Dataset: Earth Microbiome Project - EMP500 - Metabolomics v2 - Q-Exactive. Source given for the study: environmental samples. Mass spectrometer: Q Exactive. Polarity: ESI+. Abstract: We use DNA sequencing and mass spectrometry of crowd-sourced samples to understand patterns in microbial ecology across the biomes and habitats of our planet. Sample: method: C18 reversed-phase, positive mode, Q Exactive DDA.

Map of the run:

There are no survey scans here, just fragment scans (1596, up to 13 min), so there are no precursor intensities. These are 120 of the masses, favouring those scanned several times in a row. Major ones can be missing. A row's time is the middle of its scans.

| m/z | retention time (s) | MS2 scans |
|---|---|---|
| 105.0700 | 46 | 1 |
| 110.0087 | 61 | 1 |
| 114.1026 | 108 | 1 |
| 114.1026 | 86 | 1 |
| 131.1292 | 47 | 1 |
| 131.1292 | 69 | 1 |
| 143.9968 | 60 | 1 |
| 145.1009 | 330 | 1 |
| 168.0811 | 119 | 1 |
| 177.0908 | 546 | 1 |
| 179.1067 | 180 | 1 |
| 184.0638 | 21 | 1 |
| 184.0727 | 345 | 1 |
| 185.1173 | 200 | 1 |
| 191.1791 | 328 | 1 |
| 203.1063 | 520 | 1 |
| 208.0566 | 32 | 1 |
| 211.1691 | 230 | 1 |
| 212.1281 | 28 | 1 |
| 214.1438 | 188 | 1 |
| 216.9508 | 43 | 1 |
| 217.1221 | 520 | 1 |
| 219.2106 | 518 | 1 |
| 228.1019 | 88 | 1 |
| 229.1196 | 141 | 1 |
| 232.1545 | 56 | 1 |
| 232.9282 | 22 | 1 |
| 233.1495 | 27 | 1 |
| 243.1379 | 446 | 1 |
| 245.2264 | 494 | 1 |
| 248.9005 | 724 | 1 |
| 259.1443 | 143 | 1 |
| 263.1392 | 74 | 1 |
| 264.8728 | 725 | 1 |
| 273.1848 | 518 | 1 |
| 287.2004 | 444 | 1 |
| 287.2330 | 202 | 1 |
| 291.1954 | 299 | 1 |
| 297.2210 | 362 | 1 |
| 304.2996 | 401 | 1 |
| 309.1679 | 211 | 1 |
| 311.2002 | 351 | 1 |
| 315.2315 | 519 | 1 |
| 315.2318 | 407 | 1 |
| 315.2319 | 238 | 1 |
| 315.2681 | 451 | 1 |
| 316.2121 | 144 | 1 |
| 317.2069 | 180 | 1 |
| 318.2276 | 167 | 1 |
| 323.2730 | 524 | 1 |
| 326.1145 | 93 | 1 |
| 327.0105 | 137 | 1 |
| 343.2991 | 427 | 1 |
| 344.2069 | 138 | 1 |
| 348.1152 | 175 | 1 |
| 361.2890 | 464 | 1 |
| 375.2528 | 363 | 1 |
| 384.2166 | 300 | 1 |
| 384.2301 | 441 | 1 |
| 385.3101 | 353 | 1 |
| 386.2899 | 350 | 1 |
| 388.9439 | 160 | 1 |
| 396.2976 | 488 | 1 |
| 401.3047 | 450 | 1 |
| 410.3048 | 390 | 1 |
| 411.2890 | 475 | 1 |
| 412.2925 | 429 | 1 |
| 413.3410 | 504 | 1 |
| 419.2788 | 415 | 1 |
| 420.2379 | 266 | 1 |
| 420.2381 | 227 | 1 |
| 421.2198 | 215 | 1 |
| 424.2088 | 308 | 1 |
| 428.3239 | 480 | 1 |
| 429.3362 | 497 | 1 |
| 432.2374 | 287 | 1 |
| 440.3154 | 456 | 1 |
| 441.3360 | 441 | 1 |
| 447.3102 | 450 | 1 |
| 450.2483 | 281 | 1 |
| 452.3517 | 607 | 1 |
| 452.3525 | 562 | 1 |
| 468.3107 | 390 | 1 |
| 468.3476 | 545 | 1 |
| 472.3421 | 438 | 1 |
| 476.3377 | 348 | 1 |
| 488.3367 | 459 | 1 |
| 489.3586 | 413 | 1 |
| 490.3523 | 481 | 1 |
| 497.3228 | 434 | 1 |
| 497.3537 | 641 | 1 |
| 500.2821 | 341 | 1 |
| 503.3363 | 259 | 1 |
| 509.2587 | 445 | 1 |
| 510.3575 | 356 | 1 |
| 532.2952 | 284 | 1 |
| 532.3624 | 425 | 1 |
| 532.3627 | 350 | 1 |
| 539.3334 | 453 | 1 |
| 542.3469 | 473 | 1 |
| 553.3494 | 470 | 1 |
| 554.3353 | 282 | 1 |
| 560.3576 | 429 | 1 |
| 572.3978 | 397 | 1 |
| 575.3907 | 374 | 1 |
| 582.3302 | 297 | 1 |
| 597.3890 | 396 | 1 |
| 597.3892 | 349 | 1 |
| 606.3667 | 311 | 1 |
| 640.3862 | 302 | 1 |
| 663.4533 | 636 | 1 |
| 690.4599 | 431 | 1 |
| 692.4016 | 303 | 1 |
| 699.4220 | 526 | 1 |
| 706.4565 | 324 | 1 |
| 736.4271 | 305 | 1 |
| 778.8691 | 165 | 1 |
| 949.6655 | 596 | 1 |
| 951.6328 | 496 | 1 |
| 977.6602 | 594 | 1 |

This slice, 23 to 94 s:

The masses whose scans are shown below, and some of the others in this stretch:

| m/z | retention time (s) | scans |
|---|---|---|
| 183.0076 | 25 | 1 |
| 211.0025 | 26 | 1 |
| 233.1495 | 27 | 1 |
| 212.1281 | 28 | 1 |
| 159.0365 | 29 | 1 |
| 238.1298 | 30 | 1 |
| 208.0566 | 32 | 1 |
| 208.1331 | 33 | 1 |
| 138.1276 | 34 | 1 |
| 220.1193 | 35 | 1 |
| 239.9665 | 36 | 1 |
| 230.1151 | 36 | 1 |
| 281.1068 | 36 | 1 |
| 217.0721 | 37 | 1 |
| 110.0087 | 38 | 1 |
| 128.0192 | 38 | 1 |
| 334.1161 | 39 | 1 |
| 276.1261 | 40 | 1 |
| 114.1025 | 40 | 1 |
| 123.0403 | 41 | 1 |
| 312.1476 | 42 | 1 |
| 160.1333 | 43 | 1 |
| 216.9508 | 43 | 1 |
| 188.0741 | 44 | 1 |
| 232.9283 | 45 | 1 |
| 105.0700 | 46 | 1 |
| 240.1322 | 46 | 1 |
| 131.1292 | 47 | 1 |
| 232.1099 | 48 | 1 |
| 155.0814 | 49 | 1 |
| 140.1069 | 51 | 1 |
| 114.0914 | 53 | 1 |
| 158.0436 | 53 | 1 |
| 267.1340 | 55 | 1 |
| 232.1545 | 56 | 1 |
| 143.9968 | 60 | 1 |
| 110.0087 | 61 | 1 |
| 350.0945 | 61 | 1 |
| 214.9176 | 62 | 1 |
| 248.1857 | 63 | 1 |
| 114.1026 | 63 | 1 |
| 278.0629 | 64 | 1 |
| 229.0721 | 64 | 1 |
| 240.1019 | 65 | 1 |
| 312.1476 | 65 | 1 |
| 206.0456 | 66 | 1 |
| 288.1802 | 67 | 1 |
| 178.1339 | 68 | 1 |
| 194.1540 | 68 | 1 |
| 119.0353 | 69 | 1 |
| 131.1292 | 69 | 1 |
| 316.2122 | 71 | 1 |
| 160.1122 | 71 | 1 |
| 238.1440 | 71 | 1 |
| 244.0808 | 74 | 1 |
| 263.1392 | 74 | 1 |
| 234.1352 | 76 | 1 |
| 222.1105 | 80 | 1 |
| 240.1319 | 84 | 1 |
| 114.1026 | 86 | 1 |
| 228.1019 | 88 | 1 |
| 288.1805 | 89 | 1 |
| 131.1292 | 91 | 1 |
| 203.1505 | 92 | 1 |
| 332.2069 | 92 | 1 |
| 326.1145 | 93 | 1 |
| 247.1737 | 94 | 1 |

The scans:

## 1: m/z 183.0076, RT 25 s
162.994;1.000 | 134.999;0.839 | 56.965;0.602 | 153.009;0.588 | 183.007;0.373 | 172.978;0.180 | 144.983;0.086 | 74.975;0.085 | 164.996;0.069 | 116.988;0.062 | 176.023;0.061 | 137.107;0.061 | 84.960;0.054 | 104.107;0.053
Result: No confident formula. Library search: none.

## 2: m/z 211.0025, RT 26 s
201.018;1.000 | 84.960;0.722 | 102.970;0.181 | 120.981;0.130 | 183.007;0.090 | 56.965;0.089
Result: Likely inorganic or metal-containing ion.

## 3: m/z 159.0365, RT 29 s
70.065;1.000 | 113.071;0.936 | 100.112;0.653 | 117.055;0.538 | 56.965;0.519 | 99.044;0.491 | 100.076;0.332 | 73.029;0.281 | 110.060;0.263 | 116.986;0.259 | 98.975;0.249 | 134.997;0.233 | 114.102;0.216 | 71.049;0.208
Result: Fragments with one fitting formula: 110.060 C6H8NO+, 99.044 C5H7O2+. No confident formula. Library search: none.

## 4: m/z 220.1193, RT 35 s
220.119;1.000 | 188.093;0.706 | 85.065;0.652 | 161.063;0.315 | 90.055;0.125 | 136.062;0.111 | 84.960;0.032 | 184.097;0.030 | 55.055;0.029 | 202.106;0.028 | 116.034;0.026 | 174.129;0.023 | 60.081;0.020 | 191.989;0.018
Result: [M+H]+ of C10H13N5O; a weak lead is Zeatin, CC(=CCNc1nc[nH]c2ncnc1-2)CO or something close to it. A better scan would help confirm this.
Possible structures for C10H13N5O [M+H]+ (probability):
- Zeatin, CC(=CCNc1nc[nH]c2ncnc1-2)CO: 0.41
- 1-(6-aminopurin-9-yl)pentan-3-one, CCC(=O)CCn1cnc2c(N)ncnc21: 0.16
- not listed: 0.43
Peak assignments:
- 55.055: C4H7+
- 85.065: C5H9O+
- 136.062: C5H6N5+ (C5H8O lost)
- 188.093: C9H10N5+ (CH4O lost)
- 220.119: precursor

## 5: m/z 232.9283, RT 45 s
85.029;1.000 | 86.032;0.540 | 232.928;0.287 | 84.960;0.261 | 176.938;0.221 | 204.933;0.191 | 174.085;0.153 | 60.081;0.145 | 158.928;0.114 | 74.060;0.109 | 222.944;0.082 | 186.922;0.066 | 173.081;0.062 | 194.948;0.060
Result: Likely inorganic or metal-containing ion.

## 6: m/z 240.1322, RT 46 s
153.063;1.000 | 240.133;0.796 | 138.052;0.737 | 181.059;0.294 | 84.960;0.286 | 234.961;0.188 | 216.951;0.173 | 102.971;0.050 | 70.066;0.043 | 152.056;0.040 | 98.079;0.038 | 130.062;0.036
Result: Best ion formula, uncertain: C9H19N3NaO3+.
Peak assignments:
- 70.066: C4H8N+
- 138.052: C5H9NNaO2+
- 153.063: C5H10N2NaO2+ (C4H9NO lost)
- 181.059: C6H10N2NaO3+ (C3H9N lost)
- 240.133: precursor

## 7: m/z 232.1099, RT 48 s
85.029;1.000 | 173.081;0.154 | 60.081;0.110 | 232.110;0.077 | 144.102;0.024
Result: Fragments with one fitting formula: 85.029 C4H5O2+, 60.081 C3H10N+. Often a marker: 85.029 (the acylcarnitine marker); isomers are possible. No confident formula. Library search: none.

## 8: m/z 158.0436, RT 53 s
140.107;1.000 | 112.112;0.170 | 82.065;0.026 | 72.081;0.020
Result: Ion formula C5H5N5Na+; adduct and structure open. Another ion of the same compound would help confirm this. Much of the strong signal is not assigned to this ion.

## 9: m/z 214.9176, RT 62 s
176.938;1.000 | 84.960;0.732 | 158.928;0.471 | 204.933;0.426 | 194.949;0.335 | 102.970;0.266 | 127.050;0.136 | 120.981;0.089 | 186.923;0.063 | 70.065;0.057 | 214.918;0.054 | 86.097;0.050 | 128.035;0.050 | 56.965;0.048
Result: Likely inorganic or metal-containing ion.

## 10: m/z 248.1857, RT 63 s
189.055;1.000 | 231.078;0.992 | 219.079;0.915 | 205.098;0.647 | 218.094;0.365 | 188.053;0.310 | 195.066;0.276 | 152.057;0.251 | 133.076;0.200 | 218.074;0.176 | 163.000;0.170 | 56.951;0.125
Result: Best ion formula, uncertain: C12H26NO4+. Much of the strong signal is not assigned to this ion.

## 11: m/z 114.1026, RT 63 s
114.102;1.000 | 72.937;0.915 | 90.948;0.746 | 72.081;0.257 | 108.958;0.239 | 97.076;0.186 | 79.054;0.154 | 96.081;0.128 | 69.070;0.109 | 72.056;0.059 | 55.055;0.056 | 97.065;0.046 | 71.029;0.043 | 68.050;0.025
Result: Best ion formula, uncertain: C5H12N3+.

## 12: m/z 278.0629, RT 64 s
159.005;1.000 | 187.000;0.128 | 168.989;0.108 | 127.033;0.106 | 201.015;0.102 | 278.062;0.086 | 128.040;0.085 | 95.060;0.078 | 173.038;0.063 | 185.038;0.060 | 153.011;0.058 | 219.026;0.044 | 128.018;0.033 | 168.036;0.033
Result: Mass differences fit C3H9NO2 to 187.000. Formula candidates: C9H16N3O3S2+, score 0.56; C6H17NO9P+, score 0.08. If right, neutral C9H15N3O3S2, [M+H]+. Under C9H16N3O3S2+: fragment formulas: 219.026 C7H11N2O2S2+, 201.015 C7H9N2OS2+, 187.000 C6H7N2OS2+, 185.038 C7H9N2O2S+, 173.038 C6H9N2O2S+, 168.989 C6H5N2S2+, 159.005 C5H7N2S2+, 153.011 C6H5N2OS+, 127.033 C5H7N2S+, 95.060 C5H7N2+. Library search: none.

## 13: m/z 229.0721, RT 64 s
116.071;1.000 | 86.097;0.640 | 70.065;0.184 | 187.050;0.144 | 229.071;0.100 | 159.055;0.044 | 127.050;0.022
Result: Ion formula C11H9N4O2+; adduct and structure open. A better scan would help confirm this.

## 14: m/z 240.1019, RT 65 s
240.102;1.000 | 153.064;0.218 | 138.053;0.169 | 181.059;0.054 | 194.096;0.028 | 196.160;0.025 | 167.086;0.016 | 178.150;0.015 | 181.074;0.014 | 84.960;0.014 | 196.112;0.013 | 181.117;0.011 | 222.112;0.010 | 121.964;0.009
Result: Best ion formula, uncertain: C15H14NO2+. Another ion of the same compound would help confirm this.

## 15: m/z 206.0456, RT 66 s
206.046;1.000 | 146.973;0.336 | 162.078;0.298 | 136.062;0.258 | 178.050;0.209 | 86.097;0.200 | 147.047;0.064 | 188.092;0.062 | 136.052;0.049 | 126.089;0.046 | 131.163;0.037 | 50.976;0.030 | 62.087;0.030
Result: Best ion formula, uncertain: C10H8NO4+. A better scan would help confirm this.

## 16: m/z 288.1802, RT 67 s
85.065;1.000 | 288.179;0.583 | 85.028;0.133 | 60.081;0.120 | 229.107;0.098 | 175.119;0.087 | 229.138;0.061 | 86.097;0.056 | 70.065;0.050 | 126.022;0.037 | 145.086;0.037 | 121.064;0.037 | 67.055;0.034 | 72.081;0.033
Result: Formula candidates: C14H26NO5+, score 0.79. If right, neutral C14H25NO5, [M+H]+. Under C14H26NO5+: assigned product ions: 229.107 C11H17O5+, 86.097 C5H12N+, 85.065 C5H9O+, 85.028 C4H5O2+, 70.065 C4H8N+, 60.081 C3H10N+. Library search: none.

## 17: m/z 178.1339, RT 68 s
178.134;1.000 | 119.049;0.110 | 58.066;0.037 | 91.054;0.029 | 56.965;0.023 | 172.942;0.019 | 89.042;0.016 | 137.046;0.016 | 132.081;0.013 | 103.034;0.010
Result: Best ion formula, uncertain: C10H16N3+. A better scan would help confirm this.

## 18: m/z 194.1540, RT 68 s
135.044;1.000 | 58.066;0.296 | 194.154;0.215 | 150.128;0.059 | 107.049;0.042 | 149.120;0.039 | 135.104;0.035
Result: Best ion formula, uncertain: C12H20NO+.

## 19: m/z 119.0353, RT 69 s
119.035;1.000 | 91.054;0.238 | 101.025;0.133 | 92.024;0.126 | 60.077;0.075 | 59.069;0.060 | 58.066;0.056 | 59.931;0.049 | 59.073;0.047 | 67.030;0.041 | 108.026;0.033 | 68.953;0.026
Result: Ion formula C5H3N4+; adduct and structure open. Another ion of the same compound would help confirm this.

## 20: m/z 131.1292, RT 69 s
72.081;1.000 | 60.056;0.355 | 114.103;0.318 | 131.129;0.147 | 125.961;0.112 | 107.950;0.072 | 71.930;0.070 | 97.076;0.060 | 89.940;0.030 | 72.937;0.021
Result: Agmatine, N=C(N)NCCCCN; C5H14N4, [M+H]+. No standard was run. Likely class: Organonitrogen compounds.
Possible structures for C5H14N4 [M+H]+ (probability):
- Agmatine, N=C(N)NCCCCN: 0.94
- not listed: 0.06
Peak assignments:
- 72.081: C4H10N+ (CH5N3 lost)
- 114.103: C5H12N3+ (NH3 lost)
- 131.129: precursor

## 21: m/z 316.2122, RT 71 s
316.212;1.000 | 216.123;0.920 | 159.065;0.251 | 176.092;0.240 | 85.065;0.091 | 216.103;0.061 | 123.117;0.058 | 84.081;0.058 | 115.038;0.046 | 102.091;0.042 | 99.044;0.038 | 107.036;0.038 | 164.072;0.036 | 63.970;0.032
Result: [M+H]+ of C16H29NO5; best candidate, uncertain: COC(=O)CCC(=O)OCCN1C(C)(C)CC(O)CC1(C)C.
Possible structures for C16H29NO5 [M+H]+ (probability):
- COC(=O)CCC(=O)OCCN1C(C)(C)CC(O)CC1(C)C: 0.65
- C=C(CC(=O)OC)OOCCN1C(C)(C)CC(O)CC1(C)C: 0.06
- COC(=O)CCC(=O)OCCN1C(C)(C)CCC(O)C1(C)C: 0.03
- not listed: 0.26
Peak assignments:
- 84.081: C5H10N+
- 85.065: C5H9O+
- 99.044: C5H7O2+
- 102.091: C5H12NO+
- 115.038: C5H7O3+
- 159.065: C7H11O4+
- 176.092: C7H14NO4+
- 216.123: C10H18NO4+
- 316.212: precursor

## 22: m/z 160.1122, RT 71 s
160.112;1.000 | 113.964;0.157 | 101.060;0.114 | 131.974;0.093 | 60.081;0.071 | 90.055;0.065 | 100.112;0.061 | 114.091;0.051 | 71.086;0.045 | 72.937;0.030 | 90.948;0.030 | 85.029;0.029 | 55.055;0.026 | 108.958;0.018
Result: Ion formula C11H14N+; adduct and structure open. Another ion of the same compound would help confirm this.

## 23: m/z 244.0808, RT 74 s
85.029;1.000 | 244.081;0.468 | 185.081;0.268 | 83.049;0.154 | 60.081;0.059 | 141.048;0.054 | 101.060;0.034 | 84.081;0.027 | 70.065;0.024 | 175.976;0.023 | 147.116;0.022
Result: Likely formula C9H11N5O2 ([M+Na]+, ion C9H11N5NaO2+). Likely class: Pteridines and derivatives. Another ion of the same compound would help confirm this.
Peak assignments:
- 83.049: C5H7O+
- 85.029: C4H5O2+
- 244.081: precursor

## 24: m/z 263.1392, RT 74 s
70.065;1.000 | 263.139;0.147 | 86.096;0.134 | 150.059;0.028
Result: Best ion formula, uncertain: C14H19N2O3+.
Peak assignments:
- 70.065: C4H8N+
- 86.096: C5H12N+
- 263.139: precursor

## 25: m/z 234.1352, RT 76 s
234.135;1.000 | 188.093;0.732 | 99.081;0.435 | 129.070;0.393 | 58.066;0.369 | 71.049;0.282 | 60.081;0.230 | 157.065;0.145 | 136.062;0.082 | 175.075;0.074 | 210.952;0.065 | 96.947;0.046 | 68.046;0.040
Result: Mass differences fit C2H6O to 188.093. Formula candidates: C11H16N5O+, score 0.71. Under C11H16N5O+: fragment formulas: 188.093 C9H10N5+, 136.062 C5H6N5+, 99.081 C6H11O+, 71.049 C4H7O+, 60.081 C3H10N+, 58.066 C3H8N+. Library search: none.

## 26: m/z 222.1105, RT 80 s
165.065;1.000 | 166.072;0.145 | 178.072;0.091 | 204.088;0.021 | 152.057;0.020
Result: Best ion formula, uncertain: C10H17NNaO3+. Another ion of the same compound would help confirm this. Much of the strong signal is not assigned to this ion.

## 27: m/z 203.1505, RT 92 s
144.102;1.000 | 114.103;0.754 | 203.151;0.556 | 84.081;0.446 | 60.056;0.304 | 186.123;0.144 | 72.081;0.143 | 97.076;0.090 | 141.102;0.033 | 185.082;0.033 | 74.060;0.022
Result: Likely formula C8H18N4O2 ([M+H]+, ion C8H19N4O2+). Likely class: Carboxylic acids and derivatives.
Possible structures for C8H18N4O2 [M+H]+ (probability):
- N=C(N)NCCCCNCCC(=O)O (in silico): 0.11
- CC(NC(=N)NCCCCN)C(=O)O: 0.07
- COCC(=O)NCCCCNC(=N)N (in silico): 0.06
- not listed: 0.76
Peak assignments:
- 72.081: C4H10N+
- 84.081: C5H10N+
- 97.076: C5H9N2+
- 114.103: C5H12N3+ (C3H7NO2 lost)
- 144.102: C7H14NO2+ (CH5N3 lost)
- 186.123: C8H16N3O2+ (NH3 lost)
- 203.151: precursor

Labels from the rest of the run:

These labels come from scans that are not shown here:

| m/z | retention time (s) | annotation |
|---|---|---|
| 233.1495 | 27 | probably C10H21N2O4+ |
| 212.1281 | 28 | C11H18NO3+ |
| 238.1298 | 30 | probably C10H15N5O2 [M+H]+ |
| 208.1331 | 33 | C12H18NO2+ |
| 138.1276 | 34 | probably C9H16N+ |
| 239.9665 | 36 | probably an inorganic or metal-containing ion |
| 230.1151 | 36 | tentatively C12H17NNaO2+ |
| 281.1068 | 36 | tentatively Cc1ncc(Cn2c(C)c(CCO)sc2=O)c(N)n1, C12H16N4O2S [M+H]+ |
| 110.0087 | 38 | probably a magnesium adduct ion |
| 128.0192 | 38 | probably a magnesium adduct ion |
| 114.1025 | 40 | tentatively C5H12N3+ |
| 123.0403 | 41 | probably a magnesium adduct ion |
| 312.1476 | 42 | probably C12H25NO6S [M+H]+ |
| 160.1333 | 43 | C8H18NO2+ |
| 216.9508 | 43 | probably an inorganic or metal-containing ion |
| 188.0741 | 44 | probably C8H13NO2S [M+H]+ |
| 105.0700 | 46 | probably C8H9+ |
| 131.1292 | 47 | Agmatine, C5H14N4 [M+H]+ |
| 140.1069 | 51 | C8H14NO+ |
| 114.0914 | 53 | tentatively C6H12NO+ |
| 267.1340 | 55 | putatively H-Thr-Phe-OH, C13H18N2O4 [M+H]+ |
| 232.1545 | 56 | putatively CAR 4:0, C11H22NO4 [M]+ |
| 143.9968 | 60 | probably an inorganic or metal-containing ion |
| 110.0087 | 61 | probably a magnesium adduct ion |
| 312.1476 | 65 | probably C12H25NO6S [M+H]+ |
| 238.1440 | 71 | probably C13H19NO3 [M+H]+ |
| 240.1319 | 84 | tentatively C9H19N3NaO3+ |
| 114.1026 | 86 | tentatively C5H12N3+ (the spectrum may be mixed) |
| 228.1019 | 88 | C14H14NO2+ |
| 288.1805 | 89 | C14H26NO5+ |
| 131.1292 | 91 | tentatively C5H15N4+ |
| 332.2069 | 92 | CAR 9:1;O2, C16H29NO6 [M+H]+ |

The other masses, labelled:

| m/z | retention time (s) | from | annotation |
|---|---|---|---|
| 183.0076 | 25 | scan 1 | unknown |
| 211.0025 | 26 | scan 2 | probably an inorganic or metal-containing ion |
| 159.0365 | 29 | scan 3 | unknown |
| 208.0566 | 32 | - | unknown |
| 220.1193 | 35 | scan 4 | tentatively Zeatin or an isomer, C10H13N5O [M+H]+ |
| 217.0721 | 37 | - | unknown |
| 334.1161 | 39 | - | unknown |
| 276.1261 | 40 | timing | probably [M+H-2H2O]+ of the molecule that gives 312.1476 (C12H25NO6S) |
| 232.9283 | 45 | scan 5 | probably an inorganic or metal-containing ion |
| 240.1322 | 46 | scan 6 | tentatively C9H19N3NaO3+ |
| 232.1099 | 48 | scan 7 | unknown |
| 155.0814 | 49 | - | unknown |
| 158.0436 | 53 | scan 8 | probably C5H5N5Na+ (the spectrum may be mixed) |
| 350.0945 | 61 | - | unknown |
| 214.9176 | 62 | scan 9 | probably an inorganic or metal-containing ion |
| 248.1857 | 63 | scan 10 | tentatively C12H26NO4+ (the spectrum may be mixed) |
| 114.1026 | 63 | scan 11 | tentatively C5H12N3+ |
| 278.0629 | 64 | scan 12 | unknown |
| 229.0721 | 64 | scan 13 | probably C11H9N4O2+ |
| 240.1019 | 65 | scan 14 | tentatively C15H14NO2+ |
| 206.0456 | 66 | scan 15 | tentatively C10H8NO4+ |
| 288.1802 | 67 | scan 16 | unknown |
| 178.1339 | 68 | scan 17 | tentatively C10H16N3+ |
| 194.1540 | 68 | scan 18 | tentatively C12H20NO+ |
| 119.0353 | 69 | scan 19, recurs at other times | probably C5H3N4+ (perhaps background, or a peak's tail) |
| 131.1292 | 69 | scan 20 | Agmatine, C5H14N4 [M+H]+ |
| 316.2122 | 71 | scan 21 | tentatively COC(=O)CCC(=O)OCCN1C(C)(C)CC(O)CC1(C)C, C16H29NO5 [M+H]+, usually a lab contaminant |
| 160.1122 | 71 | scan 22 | probably C11H14N+ |
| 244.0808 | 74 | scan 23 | probably C9H11N5O2 [M+Na]+ |
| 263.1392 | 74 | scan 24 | tentatively C14H19N2O3+ |
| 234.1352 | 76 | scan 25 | unknown |
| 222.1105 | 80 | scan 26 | tentatively C10H17NNaO3+ (the spectrum may be mixed) |
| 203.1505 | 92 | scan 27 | probably C8H18N4O2 [M+H]+ |
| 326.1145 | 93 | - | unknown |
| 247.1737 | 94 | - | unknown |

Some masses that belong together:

- At 42 s, 2 masses probably come from one molecule, C12H25NO6S: 312.1476 [M+H]+ and 276.1261 [M+H-2H2O]+.